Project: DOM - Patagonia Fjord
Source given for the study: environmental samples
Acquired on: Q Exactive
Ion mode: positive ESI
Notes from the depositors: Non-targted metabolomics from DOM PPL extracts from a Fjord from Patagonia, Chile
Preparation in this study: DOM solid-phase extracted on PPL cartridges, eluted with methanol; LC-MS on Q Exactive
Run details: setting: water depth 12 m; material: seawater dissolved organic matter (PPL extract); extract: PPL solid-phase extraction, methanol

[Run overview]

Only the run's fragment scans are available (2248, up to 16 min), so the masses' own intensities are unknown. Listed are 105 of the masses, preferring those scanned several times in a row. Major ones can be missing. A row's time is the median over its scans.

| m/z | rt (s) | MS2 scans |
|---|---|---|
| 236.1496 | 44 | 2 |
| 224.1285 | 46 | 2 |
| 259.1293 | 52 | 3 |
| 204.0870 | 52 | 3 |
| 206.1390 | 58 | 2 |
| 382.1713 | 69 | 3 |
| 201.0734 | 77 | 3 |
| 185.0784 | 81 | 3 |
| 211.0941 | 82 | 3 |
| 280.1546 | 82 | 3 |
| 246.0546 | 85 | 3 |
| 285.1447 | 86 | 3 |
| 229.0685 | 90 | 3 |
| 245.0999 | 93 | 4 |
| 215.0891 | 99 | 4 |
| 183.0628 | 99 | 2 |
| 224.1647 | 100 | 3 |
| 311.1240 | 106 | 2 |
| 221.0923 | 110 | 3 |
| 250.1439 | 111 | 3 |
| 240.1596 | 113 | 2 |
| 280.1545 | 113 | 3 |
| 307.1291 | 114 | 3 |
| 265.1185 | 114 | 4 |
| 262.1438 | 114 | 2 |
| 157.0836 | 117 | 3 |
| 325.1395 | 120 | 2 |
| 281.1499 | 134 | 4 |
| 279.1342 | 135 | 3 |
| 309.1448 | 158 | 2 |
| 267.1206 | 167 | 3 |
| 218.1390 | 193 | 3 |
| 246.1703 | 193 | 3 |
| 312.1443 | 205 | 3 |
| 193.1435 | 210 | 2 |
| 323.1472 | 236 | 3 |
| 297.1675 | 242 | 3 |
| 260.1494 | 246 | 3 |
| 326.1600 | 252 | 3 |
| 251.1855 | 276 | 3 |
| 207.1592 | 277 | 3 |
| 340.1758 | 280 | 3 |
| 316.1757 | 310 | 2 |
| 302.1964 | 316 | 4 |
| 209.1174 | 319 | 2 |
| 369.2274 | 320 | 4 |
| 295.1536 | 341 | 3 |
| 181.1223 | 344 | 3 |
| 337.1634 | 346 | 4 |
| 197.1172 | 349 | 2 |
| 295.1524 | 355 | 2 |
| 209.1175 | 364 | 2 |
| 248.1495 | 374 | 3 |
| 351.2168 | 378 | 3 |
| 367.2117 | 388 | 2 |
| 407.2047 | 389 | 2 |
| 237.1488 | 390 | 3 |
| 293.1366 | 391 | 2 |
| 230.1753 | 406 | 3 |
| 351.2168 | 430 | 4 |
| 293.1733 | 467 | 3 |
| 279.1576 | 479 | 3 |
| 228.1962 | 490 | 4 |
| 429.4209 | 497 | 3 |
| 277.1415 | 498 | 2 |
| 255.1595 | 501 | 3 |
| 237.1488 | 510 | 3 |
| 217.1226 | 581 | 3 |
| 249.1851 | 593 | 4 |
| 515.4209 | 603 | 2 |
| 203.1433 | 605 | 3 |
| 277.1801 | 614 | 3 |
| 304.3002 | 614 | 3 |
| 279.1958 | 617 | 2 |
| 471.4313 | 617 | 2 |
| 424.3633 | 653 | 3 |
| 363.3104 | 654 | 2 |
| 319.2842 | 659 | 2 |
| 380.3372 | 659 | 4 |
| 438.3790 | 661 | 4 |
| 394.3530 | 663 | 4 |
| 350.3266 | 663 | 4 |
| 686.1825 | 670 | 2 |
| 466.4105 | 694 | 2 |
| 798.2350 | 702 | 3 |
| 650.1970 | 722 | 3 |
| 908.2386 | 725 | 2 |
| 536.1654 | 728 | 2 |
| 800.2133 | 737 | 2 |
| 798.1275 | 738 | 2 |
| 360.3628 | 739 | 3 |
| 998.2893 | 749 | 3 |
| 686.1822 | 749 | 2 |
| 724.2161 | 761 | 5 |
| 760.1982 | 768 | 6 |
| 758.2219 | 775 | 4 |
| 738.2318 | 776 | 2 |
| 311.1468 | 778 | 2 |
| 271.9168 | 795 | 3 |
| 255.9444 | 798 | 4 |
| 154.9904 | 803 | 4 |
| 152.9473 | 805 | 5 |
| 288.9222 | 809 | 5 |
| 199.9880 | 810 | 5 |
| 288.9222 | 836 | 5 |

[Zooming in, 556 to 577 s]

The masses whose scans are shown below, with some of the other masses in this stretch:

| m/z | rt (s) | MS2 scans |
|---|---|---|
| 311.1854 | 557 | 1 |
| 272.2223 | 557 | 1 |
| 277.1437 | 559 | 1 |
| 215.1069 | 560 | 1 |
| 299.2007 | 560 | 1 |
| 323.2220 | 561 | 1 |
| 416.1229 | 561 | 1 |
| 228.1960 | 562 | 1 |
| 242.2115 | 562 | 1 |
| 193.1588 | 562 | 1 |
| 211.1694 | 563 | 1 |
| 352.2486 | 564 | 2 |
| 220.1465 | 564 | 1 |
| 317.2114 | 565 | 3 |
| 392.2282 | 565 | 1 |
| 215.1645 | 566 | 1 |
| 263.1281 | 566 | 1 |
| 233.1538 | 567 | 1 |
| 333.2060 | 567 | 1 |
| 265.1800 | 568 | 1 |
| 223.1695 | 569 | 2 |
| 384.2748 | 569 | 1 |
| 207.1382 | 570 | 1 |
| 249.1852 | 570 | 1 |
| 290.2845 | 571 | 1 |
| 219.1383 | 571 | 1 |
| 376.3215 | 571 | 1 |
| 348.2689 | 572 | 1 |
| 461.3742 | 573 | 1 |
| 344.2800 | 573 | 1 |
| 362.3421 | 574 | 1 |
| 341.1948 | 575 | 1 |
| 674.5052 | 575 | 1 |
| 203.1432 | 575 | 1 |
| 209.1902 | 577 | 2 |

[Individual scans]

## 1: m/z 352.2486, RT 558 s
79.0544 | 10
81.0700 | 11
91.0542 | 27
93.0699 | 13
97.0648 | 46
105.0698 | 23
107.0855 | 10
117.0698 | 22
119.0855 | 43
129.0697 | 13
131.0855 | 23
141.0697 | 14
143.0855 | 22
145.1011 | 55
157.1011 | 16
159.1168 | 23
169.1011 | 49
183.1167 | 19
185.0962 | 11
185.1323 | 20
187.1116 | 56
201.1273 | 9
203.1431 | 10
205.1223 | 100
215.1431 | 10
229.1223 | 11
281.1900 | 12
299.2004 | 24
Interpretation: Likely formula C20H30O4 ([M+NH4]+, ion C20H34NO4+).
Peak formulas, by exact mass: 299.2004 C20H27O2+ (loss of 2 H2O + NH3); 281.1900 C20H25O+; 205.1223 C13H17O2+ (loss of C7H17NO2); 203.1431 C14H19O+ (loss of C6H15NO3); 187.1116 C13H15O+; 185.1323 C14H17+; 185.0962 C13H13O+; 183.1167 C14H15+; 169.1011 C13H13+; 159.1168 C12H15+ (loss of C8H19NO4); 157.1011 C12H13+; 145.1011 C11H13+; 143.0855 C11H11+; 141.0697 C11H9+; 131.0855 C10H11+; 129.0697 C10H9+; 119.0855 C9H11+; 117.0698 C9H9+; 107.0855 C8H11+; 105.0698 C8H9+; 97.0648 C6H9O+; 93.0699 C7H9+; 91.0542 C7H7+; 81.0700 C6H9+; 79.0544 C6H7+

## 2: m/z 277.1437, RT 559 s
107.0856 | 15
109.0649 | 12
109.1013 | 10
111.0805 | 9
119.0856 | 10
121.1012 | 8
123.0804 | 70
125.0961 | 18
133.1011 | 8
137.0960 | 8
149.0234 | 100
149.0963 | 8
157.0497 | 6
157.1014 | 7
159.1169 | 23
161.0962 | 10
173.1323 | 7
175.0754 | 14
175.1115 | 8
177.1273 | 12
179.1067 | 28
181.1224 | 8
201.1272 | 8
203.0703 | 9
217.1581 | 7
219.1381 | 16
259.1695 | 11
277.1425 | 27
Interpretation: Ion formula C16H21O4+; adduct and structure open.
Peak formulas, by exact mass: 277.1425 C16H21O4+ precursor; 219.1381 C14H19O2+ (loss of C2H2O2); 203.0703 C12H11O3+ (loss of C4H10O); 201.1272 C14H17O+ (loss of C2H4O3); 181.1224 C11H17O2+ (loss of C5H4O2); 179.1067 C11H15O2+ (loss of C5H6O2); 177.1273 C12H17O+ (loss of C4H4O3); 175.1115 C12H15O+ (loss of C4H6O3); 175.0754 C11H11O2+ (loss of C5H10O2); 173.1323 C13H17+ (loss of C3H4O4); 161.0962 C11H13O+ (loss of C5H8O3); 159.1169 C12H15+ (loss of C4H6O4); 157.1014 C12H13+ (loss of C4H8O4); 157.0497 C7H9O4+ (loss of C9H12); 149.0963 C10H13O+ (loss of C6H8O3); 149.0234 C8H5O3+ (loss of C8H16O); 137.0960 C9H13O+ (loss of C7H8O3); 133.1011 C10H13+ (loss of C6H8O4); 125.0961 C8H13O+ (loss of C8H8O3); 119.0856 C9H11+ (loss of C7H10O4); 111.0805 C7H11O+ (loss of C9H10O3); 109.1013 C8H13+ (loss of C8H8O4); 109.0649 C7H9O+ (loss of C9H12O3); 107.0856 C8H11+ (loss of C8H10O4)

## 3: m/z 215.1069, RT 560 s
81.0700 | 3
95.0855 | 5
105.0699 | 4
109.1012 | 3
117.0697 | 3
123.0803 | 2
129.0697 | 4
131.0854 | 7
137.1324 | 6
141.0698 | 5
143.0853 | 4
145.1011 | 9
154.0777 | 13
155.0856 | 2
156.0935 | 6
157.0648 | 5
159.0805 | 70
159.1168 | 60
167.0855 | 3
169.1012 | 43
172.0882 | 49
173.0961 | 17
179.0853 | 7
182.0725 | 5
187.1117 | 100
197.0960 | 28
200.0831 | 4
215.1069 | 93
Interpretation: Ion formula C14H15O2+; adduct and structure open.
Peak formulas, by exact mass: 215.1069 C14H15O2+ precursor; 197.0960 C14H13O+ (loss of H2O); 187.1117 C13H15O+ (loss of CO); 179.0853 C14H11+ (loss of 2 H2O); 173.0961 C12H13O+ (loss of C2H2O); 172.0882 C12H12O+•; 169.1012 C13H13+ (loss of CH2O2); 159.1168 C12H15+ (loss of C2O2); 159.0805 C11H11O+ (loss of C3H4O); 157.0648 C11H9O+ (loss of C3H6O); 154.0777 C12H10+•; 145.1011 C11H13+ (loss of C3H2O2); 141.0698 C11H9+ (loss of C3H6O2); 131.0854 C10H11+ (loss of C4H4O2); 95.0855 C7H11+ (loss of C7H4O2)

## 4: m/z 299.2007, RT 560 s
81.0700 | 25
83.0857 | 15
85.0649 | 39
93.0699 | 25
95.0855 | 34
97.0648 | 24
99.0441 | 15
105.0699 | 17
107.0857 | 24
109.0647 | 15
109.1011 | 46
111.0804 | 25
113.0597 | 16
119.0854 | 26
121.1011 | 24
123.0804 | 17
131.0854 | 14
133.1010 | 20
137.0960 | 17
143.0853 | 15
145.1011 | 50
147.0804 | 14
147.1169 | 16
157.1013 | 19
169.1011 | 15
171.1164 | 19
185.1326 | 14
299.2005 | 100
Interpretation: Appears at about the same time as scan 1, and together they fit one molecule, C20H30O4, as [M+NH4]+ there and [M+H-2H2O]+ here. The ion is then C20H27O2+.
Peak formulas, by exact mass: 299.2005 C20H27O2+ precursor; 185.1326 C14H17+ (loss of C6H10O2); 171.1164 C13H15+ (loss of C7H12O2); 169.1011 C13H13+ (loss of C7H14O2); 157.1013 C12H13+ (loss of C8H14O2); 147.1169 C11H15+ (loss of C9H12O2); 147.0804 C10H11O+ (loss of C10H16O); 145.1011 C11H13+ (loss of C9H14O2); 143.0853 C11H11+ (loss of C9H16O2); 137.0960 C9H13O+ (loss of C11H14O); 133.1010 C10H13+ (loss of C10H14O2); 131.0854 C10H11+ (loss of C10H16O2); 119.0854 C9H11+ (loss of C11H16O2); 113.0597 C6H9O2+ (loss of C14H18); 111.0804 C7H11O+ (loss of C13H16O); 109.1011 C8H13+ (loss of C12H14O2); 109.0647 C7H9O+ (loss of C13H18O); 107.0857 C8H11+ (loss of C12H16O2); 105.0699 C8H9+ (loss of C12H18O2); 99.0441 C5H7O2+; 97.0648 C6H9O+; 95.0855 C7H11+; 93.0699 C7H9+; 85.0649 C5H9O+; 83.0857 C6H11+; 81.0700 C6H9+

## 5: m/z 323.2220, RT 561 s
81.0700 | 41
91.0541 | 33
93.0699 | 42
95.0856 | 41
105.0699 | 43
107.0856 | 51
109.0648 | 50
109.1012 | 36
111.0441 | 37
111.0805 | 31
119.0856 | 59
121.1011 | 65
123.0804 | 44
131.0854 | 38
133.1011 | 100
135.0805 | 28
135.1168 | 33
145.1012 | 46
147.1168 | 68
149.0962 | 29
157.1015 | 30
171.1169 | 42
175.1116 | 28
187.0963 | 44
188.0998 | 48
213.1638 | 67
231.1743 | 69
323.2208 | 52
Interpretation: Ion formula C19H31O4+; adduct and structure open.
Peak formulas, by exact mass: 323.2208 C19H31O4+ precursor; 231.1743 C16H23O+ (loss of C3H8O3); 213.1638 C16H21+; 187.0963 C9H15O4+ (loss of C10H16); 175.1116 C12H15O+ (loss of C7H16O3); 171.1169 C13H15+; 157.1015 C12H13+; 149.0962 C10H13O+ (loss of C9H18O3); 147.1168 C11H15+ (loss of C8H16O4); 145.1012 C11H13+ (loss of C8H18O4); 135.1168 C10H15+ (loss of C9H16O4); 135.0805 C9H11O+ (loss of C10H20O3); 133.1011 C10H13+ (loss of C9H18O4); 131.0854 C10H11+ (loss of C9H20O4); 119.0856 C9H11+; 111.0805 C7H11O+; 111.0441 C6H7O2+; 109.1012 C8H13+; 109.0648 C7H9O+; 107.0856 C8H11+; 105.0699 C8H9+; 95.0856 C7H11+; 93.0699 C7H9+; 91.0541 C7H7+; 81.0700 C6H9+

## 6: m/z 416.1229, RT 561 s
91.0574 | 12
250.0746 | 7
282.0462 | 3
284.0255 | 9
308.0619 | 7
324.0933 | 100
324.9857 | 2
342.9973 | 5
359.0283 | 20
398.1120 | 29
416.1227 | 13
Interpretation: Losses from the precursor: H2O to 398.1120. Formula candidates: C14H26NO11S+, score 0.09. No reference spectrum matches.

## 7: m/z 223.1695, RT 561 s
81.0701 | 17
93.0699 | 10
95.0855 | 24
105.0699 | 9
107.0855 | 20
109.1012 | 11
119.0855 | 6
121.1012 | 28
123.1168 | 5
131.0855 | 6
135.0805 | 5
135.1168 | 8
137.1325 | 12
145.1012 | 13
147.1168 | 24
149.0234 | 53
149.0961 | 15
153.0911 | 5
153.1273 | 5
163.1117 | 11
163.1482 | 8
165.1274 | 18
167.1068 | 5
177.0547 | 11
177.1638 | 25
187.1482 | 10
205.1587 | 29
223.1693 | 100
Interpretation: Ion formula C14H23O2+; adduct and structure open.
Peak formulas, by exact mass: 223.1693 C14H23O2+ precursor; 205.1587 C14H21O+ (loss of H2O); 187.1482 C14H19+ (loss of 2 H2O); 177.1638 C13H21+ (loss of CH2O2); 167.1068 C10H15O2+ (loss of C4H8); 165.1274 C11H17O+ (loss of C3H6O); 163.1482 C12H19+ (loss of C2H4O2); 163.1117 C11H15O+ (loss of C3H8O); 153.1273 C10H17O+ (loss of C4H6O); 153.0911 C9H13O2+ (loss of C5H10); 149.0961 C10H13O+ (loss of C4H10O); 147.1168 C11H15+ (loss of C3H8O2); 145.1012 C11H13+; 137.1325 C10H17+ (loss of C4H6O2); 135.1168 C10H15+ (loss of C4H8O2); 135.0805 C9H11O+ (loss of C5H12O); 123.1168 C9H15+ (loss of C5H8O2); 119.0855 C9H11+ (loss of C5H12O2); 109.1012 C8H13+ (loss of C6H10O2); 107.0855 C8H11+ (loss of C6H12O2); 105.0699 C8H9+ (loss of C6H14O2); 95.0855 C7H11+ (loss of C7H12O2); 93.0699 C7H9+ (loss of C7H14O2); 81.0701 C6H9+ (loss of C8H14O2)

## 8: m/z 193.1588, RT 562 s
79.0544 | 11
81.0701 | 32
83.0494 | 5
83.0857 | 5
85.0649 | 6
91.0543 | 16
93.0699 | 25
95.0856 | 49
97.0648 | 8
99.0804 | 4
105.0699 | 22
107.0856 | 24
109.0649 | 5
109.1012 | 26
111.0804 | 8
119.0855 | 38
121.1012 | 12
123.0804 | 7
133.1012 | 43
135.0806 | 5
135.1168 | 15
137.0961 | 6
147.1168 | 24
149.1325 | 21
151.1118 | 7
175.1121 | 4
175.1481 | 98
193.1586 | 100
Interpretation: Level 3: related to the [M+H]+ ion of b-Caryophyllene oxide, C=C1CCC2OC2(C)CCC2C1CC2(C)C, with -C2H4 (-28.0313 Da). So [M+H]+ of C13H20O. Treat the relationship as a lead only.
Peak formulas, by exact mass: 193.1586 C13H21O+ precursor; 175.1481 C13H19+ (loss of H2O); 151.1118 C10H15O+ (loss of C3H6); 149.1325 C11H17+ (loss of C2H4O); 147.1168 C11H15+ (loss of C2H6O); 137.0961 C9H13O+ (loss of C4H8); 135.1168 C10H15+ (loss of C3H6O); 133.1012 C10H13+ (loss of C3H8O); 119.0855 C9H11+ (loss of C4H10O); 111.0804 C7H11O+ (loss of C6H10); 109.1012 C8H13+ (loss of C5H8O); 109.0649 C7H9O+ (loss of C6H12); 107.0856 C8H11+ (loss of C5H10O); 105.0699 C8H9+ (loss of C5H12O); 97.0648 C6H9O+ (loss of C7H12); 95.0856 C7H11+ (loss of C6H10O); 93.0699 C7H9+ (loss of C6H12O); 91.0543 C7H7+ (loss of C6H14O); 85.0649 C5H9O+ (loss of C8H12); 83.0857 C6H11+ (loss of C7H10O); 83.0494 C5H7O+ (loss of C8H14); 81.0701 C6H9+ (loss of C7H12O); 79.0544 C6H7+ (loss of C7H14O)

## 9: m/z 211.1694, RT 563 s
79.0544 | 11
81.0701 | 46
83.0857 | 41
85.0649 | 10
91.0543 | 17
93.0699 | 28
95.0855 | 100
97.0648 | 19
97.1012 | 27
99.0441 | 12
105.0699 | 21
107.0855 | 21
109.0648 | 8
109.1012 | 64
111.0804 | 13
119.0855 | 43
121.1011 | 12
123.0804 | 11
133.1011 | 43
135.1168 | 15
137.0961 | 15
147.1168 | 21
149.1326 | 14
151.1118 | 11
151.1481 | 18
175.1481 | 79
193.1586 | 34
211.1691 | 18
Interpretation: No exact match. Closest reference: 3-hydroxylauric acid, CCCCCCCCCC(O)CC(=O)O ([M+H-H2O]+ 199.1693), shifted by +12.0000 (+C). Ion formula C13H23O2+. The link is tentative.
Peak formulas, by exact mass: 211.1691 C13H23O2+ precursor; 193.1586 C13H21O+ (loss of H2O); 175.1481 C13H19+ (loss of 2 H2O); 151.1481 C11H19+ (loss of C2H4O2); 151.1118 C10H15O+ (loss of C3H8O); 149.1326 C11H17+ (loss of C2H6O2); 147.1168 C11H15+; 137.0961 C9H13O+ (loss of C4H10O); 135.1168 C10H15+ (loss of C3H8O2); 133.1011 C10H13+; 111.0804 C7H11O+ (loss of C6H12O); 109.1012 C8H13+ (loss of C5H10O2); 109.0648 C7H9O+ (loss of C6H14O); 107.0855 C8H11+ (loss of C5H12O2); 105.0699 C8H9+; 99.0441 C5H7O2+ (loss of C8H16); 97.1012 C7H13+ (loss of C6H10O2); 97.0648 C6H9O+ (loss of C7H14O); 95.0855 C7H11+ (loss of C6H12O2); 93.0699 C7H9+ (loss of C6H14O2); 91.0543 C7H7+; 85.0649 C5H9O+ (loss of C8H14O); 83.0857 C6H11+ (loss of C7H12O2); 81.0701 C6H9+ (loss of C7H14O2); 79.0544 C6H7+ (loss of C7H16O2)

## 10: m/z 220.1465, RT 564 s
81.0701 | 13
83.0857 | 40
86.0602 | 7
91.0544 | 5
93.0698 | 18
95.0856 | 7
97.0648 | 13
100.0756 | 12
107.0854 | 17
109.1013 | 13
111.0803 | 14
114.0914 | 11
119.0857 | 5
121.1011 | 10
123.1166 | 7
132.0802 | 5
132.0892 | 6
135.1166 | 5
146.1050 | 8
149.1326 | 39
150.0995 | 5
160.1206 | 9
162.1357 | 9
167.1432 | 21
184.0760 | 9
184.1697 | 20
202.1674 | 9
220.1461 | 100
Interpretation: [M+H]+ of C11H22ClNO; a weak lead is 11-chloroundecanamide, NC(=O)CCCCCCCCCCCl or something close to it.
Peak formulas, by exact mass: 220.1461 C11H23ClNO+ precursor; 184.1697 C11H22NO+ (loss of HCl); 123.1166 C9H15+; 114.0914 C6H12NO+ (loss of C5H11Cl); 111.0803 C7H11O+; 109.1013 C8H13+; 107.0854 C8H11+; 100.0756 C5H10NO+ (loss of C6H13Cl); 97.0648 C6H9O+; 95.0856 C7H11+; 93.0698 C7H9+; 86.0602 C4H8NO+ (loss of C7H15Cl); 83.0857 C6H11+ (loss of C5H12ClNO); 81.0701 C6H9+

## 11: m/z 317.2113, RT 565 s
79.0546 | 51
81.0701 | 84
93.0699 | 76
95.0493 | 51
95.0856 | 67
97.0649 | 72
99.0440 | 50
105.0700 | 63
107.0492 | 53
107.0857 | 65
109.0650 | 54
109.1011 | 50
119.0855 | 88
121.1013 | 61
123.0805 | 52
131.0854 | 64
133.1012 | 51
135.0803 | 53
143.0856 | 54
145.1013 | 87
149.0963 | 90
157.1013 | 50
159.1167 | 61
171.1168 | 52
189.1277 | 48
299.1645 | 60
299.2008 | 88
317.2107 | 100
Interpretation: Elutes with scan 1, and the two masses fit one molecule, C20H30O4, as [M+NH4]+ there and [M+H-H2O]+ here. The ion is then C20H29O3+.
Structure candidates for C20H28O3 [M+H]+, most likely first: hydroxyretinoate, CC(C=CC1=C(C)C(O)CCC1(C)C)=CC=CC(C)=CC(=O)O 0.24; CCC=CC=COC=CC=CCC=CCC=CCCCC(=O)O 0.10; CCC=CCC=CC=CC=CC1OC(=O)CCCC=CCC1O 0.06; CC=CC1CC2OC2C1C=CCC=CCC=CCCCC(=O)O 0.04; 5,6-epoxyretinoate, CC(C=CC12OC1(C)CCCC2(C)C)=CC=CC(C)=CC(=O)O 0.04; not listed 0.52
Peak formulas, by exact mass: 317.2107 C20H29O3+ precursor; 299.2008 C20H27O2+ (loss of H2O); 189.1277 C13H17O+ (loss of C7H12O2); 171.1168 C13H15+ (loss of C7H14O3); 159.1167 C12H15+ (loss of C8H14O3); 157.1013 C12H13+ (loss of C8H16O3); 149.0963 C10H13O+ (loss of C10H16O2); 145.1013 C11H13+ (loss of C9H16O3); 143.0856 C11H11+ (loss of C9H18O3); 135.0803 C9H11O+ (loss of C11H18O2); 133.1012 C10H13+ (loss of C10H16O3); 131.0854 C10H11+ (loss of C10H18O3); 119.0855 C9H11+ (loss of C11H18O3); 109.1011 C8H13+; 109.0650 C7H9O+; 107.0857 C8H11+; 107.0492 C7H7O+; 105.0700 C8H9+; 99.0440 C5H7O2+; 97.0649 C6H9O+; 95.0856 C7H11+; 95.0493 C6H7O+; 93.0699 C7H9+; 81.0701 C6H9+; 79.0546 C6H7+

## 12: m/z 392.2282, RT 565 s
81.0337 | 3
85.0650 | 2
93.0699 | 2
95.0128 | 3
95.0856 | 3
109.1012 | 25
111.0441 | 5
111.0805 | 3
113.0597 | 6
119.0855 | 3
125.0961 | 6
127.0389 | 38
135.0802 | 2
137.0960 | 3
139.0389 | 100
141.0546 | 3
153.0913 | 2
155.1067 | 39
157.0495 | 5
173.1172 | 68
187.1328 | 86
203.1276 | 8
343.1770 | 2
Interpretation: Likely formula C18H30O8 ([M+NH4]+, ion C18H34NO8+).
Peak formulas, by exact mass: 203.1276 C10H19O4+ (loss of C8H15NO4); 187.1328 C10H19O3+; 173.1172 C9H17O3+; 157.0495 C7H9O4+; 155.1067 C9H15O2+; 139.0389 C7H7O3+; 127.0389 C6H7O3+; 125.0961 C8H13O+; 113.0597 C6H9O2+; 111.0441 C6H7O2+; 109.1012 C8H13+

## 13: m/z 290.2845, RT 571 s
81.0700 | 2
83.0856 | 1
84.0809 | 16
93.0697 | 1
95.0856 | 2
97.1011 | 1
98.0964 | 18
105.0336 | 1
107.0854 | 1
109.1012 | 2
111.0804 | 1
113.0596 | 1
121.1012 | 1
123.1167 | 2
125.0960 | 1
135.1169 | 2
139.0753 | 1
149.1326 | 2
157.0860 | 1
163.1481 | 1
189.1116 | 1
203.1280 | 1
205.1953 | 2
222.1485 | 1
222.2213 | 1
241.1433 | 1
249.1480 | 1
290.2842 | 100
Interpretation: Ion formula C20H36N+; adduct and structure open.
Peak formulas, by exact mass: 290.2842 C20H36N+ precursor; 205.1953 C15H25+ (loss of C5H11N); 149.1326 C11H17+ (loss of C9H19N); 135.1169 C10H15+ (loss of C10H21N); 123.1167 C9H15+ (loss of C11H21N); 109.1012 C8H13+ (loss of C12H23N); 107.0854 C8H11+ (loss of C12H25N); 98.0964 C6H12N+ (loss of C14H24); 97.1011 C7H13+ (loss of C13H23N); 95.0856 C7H11+ (loss of C13H25N); 93.0697 C7H9+ (loss of C13H27N); 84.0809 C5H10N+; 83.0856 C6H11+; 81.0700 C6H9+

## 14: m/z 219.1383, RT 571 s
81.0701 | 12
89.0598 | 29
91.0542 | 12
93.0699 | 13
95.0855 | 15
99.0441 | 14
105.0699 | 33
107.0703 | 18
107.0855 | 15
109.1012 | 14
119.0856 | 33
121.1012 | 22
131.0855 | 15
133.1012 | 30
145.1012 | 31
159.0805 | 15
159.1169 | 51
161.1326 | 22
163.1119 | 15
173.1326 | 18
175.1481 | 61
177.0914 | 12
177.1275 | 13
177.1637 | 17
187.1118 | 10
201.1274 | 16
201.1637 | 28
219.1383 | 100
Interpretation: Ion formula C14H19O2+; adduct and structure open.
Peak formulas, by exact mass: 219.1383 C14H19O2+ precursor; 201.1274 C14H17O+ (loss of H2O); 187.1118 C13H15O+ (loss of CH4O); 177.1275 C12H17O+ (loss of C2H2O); 177.0914 C11H13O2+ (loss of C3H6); 175.1481 C13H19+ (loss of CO2); 173.1326 C13H17+ (loss of CH2O2); 163.1119 C11H15O+ (loss of C3H4O); 161.1326 C12H17+ (loss of C2H2O2); 159.1169 C12H15+ (loss of C2H4O2); 159.0805 C11H11O+ (loss of C3H8O); 145.1012 C11H13+ (loss of C3H6O2); 133.1012 C10H13+ (loss of C4H6O2); 131.0855 C10H11+ (loss of C4H8O2); 119.0856 C9H11+ (loss of C5H8O2); 109.1012 C8H13+ (loss of C6H6O2); 107.0855 C8H11+ (loss of C6H8O2); 105.0699 C8H9+ (loss of C6H10O2); 99.0441 C5H7O2+ (loss of C9H12); 95.0855 C7H11+ (loss of C7H8O2); 93.0699 C7H9+ (loss of C7H10O2); 91.0542 C7H7+ (loss of C7H12O2); 81.0701 C6H9+ (loss of C8H10O2)

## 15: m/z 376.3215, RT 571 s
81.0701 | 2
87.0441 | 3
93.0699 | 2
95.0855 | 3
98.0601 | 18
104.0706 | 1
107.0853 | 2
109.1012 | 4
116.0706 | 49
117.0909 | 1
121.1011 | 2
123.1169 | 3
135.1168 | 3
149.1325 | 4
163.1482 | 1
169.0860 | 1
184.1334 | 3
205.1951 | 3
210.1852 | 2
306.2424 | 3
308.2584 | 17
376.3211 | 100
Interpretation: Likely formula C24H41NO2 ([M+H]+, ion C24H42NO2+).
Peak formulas, by exact mass: 376.3211 C24H42NO2+ precursor; 308.2584 C19H34NO2+ (loss of C5H8); 306.2424 C19H32NO2+ (loss of C5H10); 210.1852 C13H24NO+ (loss of C11H18O); 205.1951 C15H25+ (loss of C9H17NO2); 184.1334 C10H18NO2+ (loss of C14H24); 149.1325 C11H17+; 135.1168 C10H15+; 123.1169 C9H15+; 116.0706 C5H10NO2+; 109.1012 C8H13+; 98.0601 C5H8NO+; 95.0855 C7H11+; 87.0441 C4H7O2+

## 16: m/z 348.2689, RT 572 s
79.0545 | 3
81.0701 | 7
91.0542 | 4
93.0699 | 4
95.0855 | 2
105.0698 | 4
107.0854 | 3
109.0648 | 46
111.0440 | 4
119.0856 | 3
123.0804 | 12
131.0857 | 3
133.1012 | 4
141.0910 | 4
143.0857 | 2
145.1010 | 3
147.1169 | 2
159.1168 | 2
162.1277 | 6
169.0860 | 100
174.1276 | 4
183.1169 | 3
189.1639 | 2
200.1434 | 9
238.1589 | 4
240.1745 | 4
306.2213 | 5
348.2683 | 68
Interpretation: Fragments with one fitting formula: 162.1277 C11H16N+, 109.0648 C7H9O+, 81.0701 C6H9+. No formula scored well. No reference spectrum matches.

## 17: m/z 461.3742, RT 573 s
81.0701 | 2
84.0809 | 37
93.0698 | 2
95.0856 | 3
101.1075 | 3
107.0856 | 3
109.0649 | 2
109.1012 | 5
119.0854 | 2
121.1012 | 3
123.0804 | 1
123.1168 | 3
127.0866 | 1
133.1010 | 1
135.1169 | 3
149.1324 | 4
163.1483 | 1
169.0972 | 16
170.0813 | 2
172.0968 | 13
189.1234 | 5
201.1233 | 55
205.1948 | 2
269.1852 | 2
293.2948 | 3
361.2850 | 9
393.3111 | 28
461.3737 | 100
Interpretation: Likely formula C28H48N2O3 ([M+H]+, ion C28H49N2O3+).
Peak formulas, by exact mass: 461.3737 C28H49N2O3+ precursor; 393.3111 C23H41N2O3+ (loss of C5H8); 361.2850 C22H37N2O2+ (loss of C6H12O); 293.2948 C19H37N2+ (loss of C9H12O3); 269.1852 C14H25N2O3+ (loss of C14H24); 201.1233 C9H17N2O3+; 189.1234 C8H17N2O3+; 172.0968 C8H14NO3+; 170.0813 C8H12NO3+; 169.0972 C8H13N2O2+; 149.1324 C11H17+; 135.1169 C10H15+; 123.1168 C9H15+; 109.1012 C8H13+; 107.0856 C8H11+; 101.1075 C5H13N2+; 95.0856 C7H11+; 84.0809 C5H10N+; 81.0701 C6H9+

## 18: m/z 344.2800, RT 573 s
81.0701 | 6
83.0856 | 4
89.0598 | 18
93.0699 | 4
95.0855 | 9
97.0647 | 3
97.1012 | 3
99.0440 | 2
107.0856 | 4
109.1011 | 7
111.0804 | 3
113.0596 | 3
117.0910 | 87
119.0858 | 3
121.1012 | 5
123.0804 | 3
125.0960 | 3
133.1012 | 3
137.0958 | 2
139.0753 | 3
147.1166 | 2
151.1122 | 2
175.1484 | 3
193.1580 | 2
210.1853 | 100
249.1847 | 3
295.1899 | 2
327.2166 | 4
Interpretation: Best ion formula, uncertain: C19H38NO4+.
Peak formulas, by exact mass: 210.1853 C13H24NO+ (loss of C6H14O3); 117.0910 C6H13O2+; 109.1011 C8H13+; 95.0855 C7H11+; 81.0701 C6H9+

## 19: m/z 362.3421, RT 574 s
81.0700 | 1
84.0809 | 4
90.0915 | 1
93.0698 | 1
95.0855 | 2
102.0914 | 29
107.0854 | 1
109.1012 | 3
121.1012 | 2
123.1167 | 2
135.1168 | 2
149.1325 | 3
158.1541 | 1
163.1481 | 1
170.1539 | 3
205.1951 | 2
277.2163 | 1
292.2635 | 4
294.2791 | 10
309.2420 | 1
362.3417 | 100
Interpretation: Likely formula C24H43NO ([M+H]+, ion C24H44NO+).
Peak formulas, by exact mass: 362.3417 C24H44NO+ precursor; 294.2791 C19H36NO+ (loss of C5H8); 292.2635 C19H34NO+ (loss of C5H10); 205.1951 C15H25+ (loss of C9H19NO); 170.1539 C10H20NO+ (loss of C14H24); 149.1325 C11H17+; 135.1168 C10H15+; 123.1167 C9H15+; 109.1012 C8H13+; 102.0914 C5H12NO+; 95.0855 C7H11+; 84.0809 C5H10N+; 81.0700 C6H9+

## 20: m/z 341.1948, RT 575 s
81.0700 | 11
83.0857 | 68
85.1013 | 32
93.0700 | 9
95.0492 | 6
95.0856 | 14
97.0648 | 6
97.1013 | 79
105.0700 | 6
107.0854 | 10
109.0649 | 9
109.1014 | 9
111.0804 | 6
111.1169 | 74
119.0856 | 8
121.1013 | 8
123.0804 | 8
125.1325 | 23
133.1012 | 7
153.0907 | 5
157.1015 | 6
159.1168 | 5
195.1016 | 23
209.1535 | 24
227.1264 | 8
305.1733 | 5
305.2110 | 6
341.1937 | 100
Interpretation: Fragments with one fitting formula: 159.1168 C12H15+, 157.1015 C12H13+, 133.1012 C10H13+, 125.1325 C9H17+, 119.0856 C9H11+, 111.1169 C8H15+, 111.0804 C7H11O+, 109.1014 C8H13+, 109.0649 C7H9O+, 107.0854 C8H11+, 105.0700 C8H9+, 97.1013 C7H13+, 97.0648 C6H9O+, 95.0856 C7H11+, 95.0492 C6H7O+, 93.0700 C7H9+, 85.1013 C6H13+, 83.0857 C6H11+, 81.0700 C6H9+. No formula scored well. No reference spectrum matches.

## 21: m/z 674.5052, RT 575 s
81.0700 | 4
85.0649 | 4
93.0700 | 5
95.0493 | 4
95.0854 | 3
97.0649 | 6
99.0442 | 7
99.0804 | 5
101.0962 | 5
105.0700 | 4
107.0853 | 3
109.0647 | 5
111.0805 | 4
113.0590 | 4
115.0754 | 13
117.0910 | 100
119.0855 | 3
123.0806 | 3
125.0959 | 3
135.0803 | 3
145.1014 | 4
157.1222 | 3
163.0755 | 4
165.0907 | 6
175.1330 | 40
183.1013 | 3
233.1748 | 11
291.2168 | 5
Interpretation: [M+NH4]+ of C33H68O12; best candidate, uncertain: PPG (11), CC(O)COC(C)COC(C)COC(C)COC(C)COC(C)COC(C)COC(C)COC(C)COC(C)COC(C)CO.
Structure candidates for C33H68O12 [M+NH4]+, most likely first: PPG (11), CC(O)COC(C)COC(C)COC(C)COC(C)COC(C)COC(C)COC(C)COC(C)COC(C)COC(C)CO 0.67; not listed 0.33
Peak formulas, by exact mass: 291.2168 C15H31O5+; 233.1748 C12H25O4+; 175.1330 C9H19O3+; 165.0907 C10H13O2+; 117.0910 C6H13O2+; 115.0754 C6H11O2+; 109.0647 C7H9O+; 105.0700 C8H9+; 101.0962 C6H13O+; 99.0804 C6H11O+; 99.0442 C5H7O2+; 97.0649 C6H9O+; 93.0700 C7H9+; 85.0649 C5H9O+; 81.0700 C6H9+

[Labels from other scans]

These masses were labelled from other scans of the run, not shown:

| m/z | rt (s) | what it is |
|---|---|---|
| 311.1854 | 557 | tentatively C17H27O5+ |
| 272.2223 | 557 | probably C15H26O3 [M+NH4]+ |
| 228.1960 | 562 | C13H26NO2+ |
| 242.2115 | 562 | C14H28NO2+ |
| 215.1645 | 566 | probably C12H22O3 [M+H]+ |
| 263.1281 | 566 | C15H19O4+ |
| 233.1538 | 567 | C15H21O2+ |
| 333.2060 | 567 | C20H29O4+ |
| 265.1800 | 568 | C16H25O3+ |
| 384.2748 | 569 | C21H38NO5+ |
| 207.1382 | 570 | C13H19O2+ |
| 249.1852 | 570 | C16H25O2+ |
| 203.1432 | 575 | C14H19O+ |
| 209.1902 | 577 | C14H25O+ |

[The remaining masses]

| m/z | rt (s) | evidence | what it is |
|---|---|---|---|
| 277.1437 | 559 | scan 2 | C16H21O4+ |
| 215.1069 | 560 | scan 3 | C14H15O2+ |
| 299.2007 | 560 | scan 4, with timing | probably [M+H-H2O]+ of the molecule that gives 317.2114 (C20H28O3) |
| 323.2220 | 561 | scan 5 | C19H31O4+ |
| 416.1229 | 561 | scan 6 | no label |
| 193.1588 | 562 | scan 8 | probably C13H20O [M+H]+ |
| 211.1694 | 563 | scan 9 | C13H23O2+ |
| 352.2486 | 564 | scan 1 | probably C20H30O4 [M+NH4]+ |
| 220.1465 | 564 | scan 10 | tentatively 11-chloroundecanamide or an isomer, C11H22ClNO [M+H]+, usually a lab contaminant |
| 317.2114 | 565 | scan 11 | probably C20H28O3 [M+H]+ |
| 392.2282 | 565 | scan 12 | probably C18H30O8 [M+NH4]+ |
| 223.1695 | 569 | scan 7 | C14H23O2+ |
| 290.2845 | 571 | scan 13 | C20H36N+ |
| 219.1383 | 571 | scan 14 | C14H19O2+ |
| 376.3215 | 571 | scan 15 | probably C24H41NO2 [M+H]+ |
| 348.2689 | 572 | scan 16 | no label |
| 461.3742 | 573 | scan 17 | probably C28H48N2O3 [M+H]+ |
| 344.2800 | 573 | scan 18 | tentatively C19H38NO4+ |
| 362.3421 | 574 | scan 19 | probably C24H43NO [M+H]+ |
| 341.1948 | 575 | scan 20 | no label |
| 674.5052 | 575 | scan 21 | tentatively PPG (11), C33H68O12 [M+NH4]+, usually a lab contaminant |

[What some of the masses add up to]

- At 565 s, 2 masses probably come from one molecule, C20H28O3: 317.2114 [M+H]+ and 299.2007 [M+H-H2O]+.